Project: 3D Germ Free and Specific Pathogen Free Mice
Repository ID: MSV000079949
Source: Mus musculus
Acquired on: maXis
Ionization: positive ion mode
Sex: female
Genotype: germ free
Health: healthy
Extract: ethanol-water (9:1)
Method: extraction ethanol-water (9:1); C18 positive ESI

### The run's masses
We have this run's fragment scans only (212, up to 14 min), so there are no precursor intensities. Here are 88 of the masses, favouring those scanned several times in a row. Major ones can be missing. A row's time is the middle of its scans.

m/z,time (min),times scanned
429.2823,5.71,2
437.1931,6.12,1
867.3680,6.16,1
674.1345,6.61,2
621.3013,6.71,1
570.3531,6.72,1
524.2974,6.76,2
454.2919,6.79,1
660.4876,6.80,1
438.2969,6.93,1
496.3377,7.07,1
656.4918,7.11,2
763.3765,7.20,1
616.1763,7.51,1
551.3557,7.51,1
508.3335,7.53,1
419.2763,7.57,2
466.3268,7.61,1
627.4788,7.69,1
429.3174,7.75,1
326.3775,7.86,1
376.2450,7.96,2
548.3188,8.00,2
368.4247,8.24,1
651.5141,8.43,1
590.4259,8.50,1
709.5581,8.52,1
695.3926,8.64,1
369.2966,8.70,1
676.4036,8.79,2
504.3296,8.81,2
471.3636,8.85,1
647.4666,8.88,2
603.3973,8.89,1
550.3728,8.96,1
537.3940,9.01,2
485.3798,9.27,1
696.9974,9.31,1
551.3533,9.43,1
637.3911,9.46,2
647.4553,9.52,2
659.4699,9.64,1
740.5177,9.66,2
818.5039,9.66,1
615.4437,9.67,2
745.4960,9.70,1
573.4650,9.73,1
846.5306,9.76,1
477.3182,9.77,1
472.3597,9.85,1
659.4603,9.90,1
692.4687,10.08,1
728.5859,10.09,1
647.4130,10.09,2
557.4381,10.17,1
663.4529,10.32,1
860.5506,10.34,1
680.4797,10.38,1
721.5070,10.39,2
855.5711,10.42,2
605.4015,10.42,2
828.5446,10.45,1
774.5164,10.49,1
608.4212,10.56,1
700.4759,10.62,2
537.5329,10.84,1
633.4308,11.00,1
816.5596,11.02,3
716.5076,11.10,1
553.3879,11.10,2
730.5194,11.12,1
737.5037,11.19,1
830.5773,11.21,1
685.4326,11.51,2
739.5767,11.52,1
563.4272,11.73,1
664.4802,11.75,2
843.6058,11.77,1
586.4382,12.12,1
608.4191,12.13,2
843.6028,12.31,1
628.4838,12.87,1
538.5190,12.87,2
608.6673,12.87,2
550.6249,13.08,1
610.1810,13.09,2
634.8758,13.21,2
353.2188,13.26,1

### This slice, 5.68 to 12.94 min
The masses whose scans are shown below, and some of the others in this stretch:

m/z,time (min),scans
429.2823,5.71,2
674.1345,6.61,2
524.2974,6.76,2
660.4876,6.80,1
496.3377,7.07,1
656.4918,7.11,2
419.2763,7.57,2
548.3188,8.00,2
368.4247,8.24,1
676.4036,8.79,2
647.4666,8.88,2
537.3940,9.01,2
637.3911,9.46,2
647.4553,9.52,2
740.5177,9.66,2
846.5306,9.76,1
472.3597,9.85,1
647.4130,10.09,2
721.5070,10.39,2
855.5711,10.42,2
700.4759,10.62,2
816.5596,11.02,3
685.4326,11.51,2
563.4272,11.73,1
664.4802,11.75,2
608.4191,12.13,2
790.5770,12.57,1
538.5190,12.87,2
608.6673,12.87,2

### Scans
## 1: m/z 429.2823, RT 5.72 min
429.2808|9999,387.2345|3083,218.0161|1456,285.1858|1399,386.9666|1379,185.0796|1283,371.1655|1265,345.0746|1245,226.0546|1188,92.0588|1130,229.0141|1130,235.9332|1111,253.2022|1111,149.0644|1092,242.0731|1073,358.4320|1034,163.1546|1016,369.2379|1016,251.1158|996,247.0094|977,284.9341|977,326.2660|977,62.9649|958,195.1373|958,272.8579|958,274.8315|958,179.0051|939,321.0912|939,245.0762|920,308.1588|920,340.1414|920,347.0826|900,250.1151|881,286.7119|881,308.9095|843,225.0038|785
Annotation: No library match. No formula scored well. Losses from the precursor: C3H6 to 387.2345. Small ions: 163.1546 C6H19N4O+.

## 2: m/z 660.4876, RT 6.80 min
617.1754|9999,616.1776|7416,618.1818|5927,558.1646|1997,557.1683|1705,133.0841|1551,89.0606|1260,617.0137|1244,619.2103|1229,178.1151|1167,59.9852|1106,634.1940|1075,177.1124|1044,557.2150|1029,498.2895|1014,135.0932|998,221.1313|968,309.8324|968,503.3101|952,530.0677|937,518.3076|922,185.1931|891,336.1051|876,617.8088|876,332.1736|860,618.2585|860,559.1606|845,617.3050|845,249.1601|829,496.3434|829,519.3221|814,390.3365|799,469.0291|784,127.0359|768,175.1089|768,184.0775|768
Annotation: Best ion formula, uncertain: C32H70NO12+. Some main peaks are unassigned, so the spectrum may be mixed.

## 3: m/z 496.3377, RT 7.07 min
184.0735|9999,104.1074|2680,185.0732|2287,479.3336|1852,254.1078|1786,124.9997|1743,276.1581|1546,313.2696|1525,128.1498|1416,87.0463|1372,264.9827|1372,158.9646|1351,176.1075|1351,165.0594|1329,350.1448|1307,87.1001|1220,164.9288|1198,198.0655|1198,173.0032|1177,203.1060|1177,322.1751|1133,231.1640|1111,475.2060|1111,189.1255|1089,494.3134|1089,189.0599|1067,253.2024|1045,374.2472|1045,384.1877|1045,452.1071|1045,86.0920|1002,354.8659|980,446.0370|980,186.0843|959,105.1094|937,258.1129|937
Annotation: LPC 16:0, C24H50NO7P, [M+H]+; lysophosphatidylcholine by its class-specific fragments.
Peak formulas, by exact mass:
104.1074 C5H14NO+
124.9997 C2H6O4P+
176.1075 C11H14NO+
184.0735 C5H15NO4P+
203.1060 C13H15O2+

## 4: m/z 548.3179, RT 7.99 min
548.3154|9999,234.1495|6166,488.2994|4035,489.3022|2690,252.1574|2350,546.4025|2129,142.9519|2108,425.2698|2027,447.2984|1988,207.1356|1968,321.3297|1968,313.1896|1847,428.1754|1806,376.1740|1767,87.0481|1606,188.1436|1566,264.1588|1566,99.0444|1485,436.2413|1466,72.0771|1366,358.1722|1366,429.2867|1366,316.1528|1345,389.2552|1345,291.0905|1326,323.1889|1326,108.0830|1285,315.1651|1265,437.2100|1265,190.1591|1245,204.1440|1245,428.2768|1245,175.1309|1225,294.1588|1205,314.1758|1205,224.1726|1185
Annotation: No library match. No formula scored well. Losses from the precursor: C2H4O2 to 488.2994. Small ions: 99.0444 C5H7O2+.

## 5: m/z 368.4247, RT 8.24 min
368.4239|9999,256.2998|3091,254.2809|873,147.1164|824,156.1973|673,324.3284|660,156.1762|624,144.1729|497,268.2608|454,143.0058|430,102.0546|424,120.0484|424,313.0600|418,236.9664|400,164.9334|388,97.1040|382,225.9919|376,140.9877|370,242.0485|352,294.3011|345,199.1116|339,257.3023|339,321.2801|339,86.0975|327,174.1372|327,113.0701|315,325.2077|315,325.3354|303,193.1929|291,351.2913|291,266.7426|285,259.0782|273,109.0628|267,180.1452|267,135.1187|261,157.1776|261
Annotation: C25H54N+; most likely C25H54N as [M]+. No structure assigned.

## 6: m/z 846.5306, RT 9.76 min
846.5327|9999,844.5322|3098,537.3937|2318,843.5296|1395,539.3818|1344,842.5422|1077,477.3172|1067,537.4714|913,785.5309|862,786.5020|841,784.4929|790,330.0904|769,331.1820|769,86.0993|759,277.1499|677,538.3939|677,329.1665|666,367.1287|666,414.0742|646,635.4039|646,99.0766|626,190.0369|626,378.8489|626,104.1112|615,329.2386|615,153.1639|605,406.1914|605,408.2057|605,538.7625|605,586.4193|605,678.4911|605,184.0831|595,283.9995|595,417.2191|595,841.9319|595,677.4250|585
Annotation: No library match. No formula scored well. Small ions: 153.1639 C11H21+.

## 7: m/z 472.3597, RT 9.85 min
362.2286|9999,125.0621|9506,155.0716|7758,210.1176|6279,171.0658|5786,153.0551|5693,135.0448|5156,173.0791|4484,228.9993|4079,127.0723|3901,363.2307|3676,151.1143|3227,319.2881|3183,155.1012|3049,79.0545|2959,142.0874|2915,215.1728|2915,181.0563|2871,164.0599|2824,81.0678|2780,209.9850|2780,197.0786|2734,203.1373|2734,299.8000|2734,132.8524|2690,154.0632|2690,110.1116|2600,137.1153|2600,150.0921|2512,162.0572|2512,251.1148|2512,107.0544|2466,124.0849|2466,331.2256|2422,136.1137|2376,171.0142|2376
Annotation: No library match. No formula scored well. Small ions: 153.0551 C8H9O3+, 150.0921 C9H12NO+, 79.0545 C6H7+.

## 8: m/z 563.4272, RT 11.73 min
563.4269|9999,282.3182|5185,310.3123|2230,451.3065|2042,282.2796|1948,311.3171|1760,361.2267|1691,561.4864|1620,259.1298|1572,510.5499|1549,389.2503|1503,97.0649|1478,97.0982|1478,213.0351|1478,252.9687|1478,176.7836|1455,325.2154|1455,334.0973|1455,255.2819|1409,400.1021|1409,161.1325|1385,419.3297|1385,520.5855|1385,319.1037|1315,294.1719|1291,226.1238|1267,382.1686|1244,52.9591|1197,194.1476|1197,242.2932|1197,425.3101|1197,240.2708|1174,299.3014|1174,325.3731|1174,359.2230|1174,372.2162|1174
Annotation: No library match. No formula scored well. Small ions: 161.1325 C12H17+.

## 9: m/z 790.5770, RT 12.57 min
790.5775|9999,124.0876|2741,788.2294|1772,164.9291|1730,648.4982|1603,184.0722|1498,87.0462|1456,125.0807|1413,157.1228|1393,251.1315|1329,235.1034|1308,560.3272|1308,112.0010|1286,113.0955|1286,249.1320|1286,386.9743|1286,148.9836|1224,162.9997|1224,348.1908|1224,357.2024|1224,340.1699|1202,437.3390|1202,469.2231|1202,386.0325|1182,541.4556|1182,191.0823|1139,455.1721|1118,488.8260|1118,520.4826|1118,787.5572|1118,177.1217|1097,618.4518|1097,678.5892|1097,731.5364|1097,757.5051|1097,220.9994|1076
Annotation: Lipid: PC O-38:7 (C46H80NO7P, [M+H]+). Sum composition; the individual chains are not resolved.
Peak formulas, by exact mass:
113.0955 C7H13O+
157.1228 C9H17O2+
162.9997 CH8O7P+
184.0722 C5H15NO4P+
191.0823 C8H16O3P+
220.9994 C10H6O4P+
251.1315 C17H17NO+•
340.1699 C24H22NO+
357.2024 C15H34O7P+
469.2231 C23H36NO7P+•
520.4826 C30H67NO3P+
560.3272 C32H49O6P+•
618.4518 C33H65NO7P+
648.4982 C35H71NO7P+
731.5364 C44H76O6P+ loss of C2H5NO
790.5775 C46H81NO7P+ precursor

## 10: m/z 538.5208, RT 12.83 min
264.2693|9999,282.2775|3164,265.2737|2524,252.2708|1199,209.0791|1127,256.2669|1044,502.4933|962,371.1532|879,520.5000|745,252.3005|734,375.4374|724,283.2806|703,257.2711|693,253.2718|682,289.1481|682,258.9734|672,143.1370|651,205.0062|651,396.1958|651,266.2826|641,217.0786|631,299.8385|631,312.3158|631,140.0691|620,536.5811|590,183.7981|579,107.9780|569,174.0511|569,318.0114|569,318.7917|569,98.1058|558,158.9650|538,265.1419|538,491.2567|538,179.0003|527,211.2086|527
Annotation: The fragments point to ceramide: Cer 18:1;O2/16:0, C34H67NO3, [M+H]+. Double-bond positions are not determined.
Peak formulas, by exact mass:
264.2693 C18H34N+
266.2826 C18H36N+
282.2775 C18H36NO+

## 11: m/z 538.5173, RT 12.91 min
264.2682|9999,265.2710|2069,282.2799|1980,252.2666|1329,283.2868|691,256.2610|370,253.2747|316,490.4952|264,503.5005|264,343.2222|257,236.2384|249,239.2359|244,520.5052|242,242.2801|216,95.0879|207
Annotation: Fragments are those of a ceramide. Mass fits Cer 18:1;O2/16:0, C34H67NO3, as [M+H]+.
Peak formulas, by exact mass:
264.2682 C18H34N+
282.2799 C18H36NO+

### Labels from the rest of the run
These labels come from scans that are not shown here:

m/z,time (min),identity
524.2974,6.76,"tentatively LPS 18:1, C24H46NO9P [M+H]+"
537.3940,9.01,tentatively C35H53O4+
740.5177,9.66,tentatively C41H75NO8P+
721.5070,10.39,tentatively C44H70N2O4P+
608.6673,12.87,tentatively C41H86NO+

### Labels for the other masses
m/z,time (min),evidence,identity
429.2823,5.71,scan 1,unassigned
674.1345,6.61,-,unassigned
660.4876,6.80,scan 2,tentatively C32H70NO12+ (the spectrum may be mixed)
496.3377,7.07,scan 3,"LPC 16:0, C24H50NO7P [M+H]+"
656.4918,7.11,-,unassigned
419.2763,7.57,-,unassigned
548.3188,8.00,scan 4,unassigned
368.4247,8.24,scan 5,probably C25H54N [M]+
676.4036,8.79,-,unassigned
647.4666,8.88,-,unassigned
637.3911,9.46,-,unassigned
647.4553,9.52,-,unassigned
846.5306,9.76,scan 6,unassigned
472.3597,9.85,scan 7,unassigned
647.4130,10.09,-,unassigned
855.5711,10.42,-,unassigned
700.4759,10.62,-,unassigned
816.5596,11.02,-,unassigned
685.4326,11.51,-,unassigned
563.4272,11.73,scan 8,unassigned
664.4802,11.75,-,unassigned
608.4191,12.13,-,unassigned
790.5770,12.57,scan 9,"PC O-38:7, C46H80NO7P [M+H]+"
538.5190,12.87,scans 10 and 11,"Cer 18:1;O2/16:0, C34H67NO3 [M+H]+"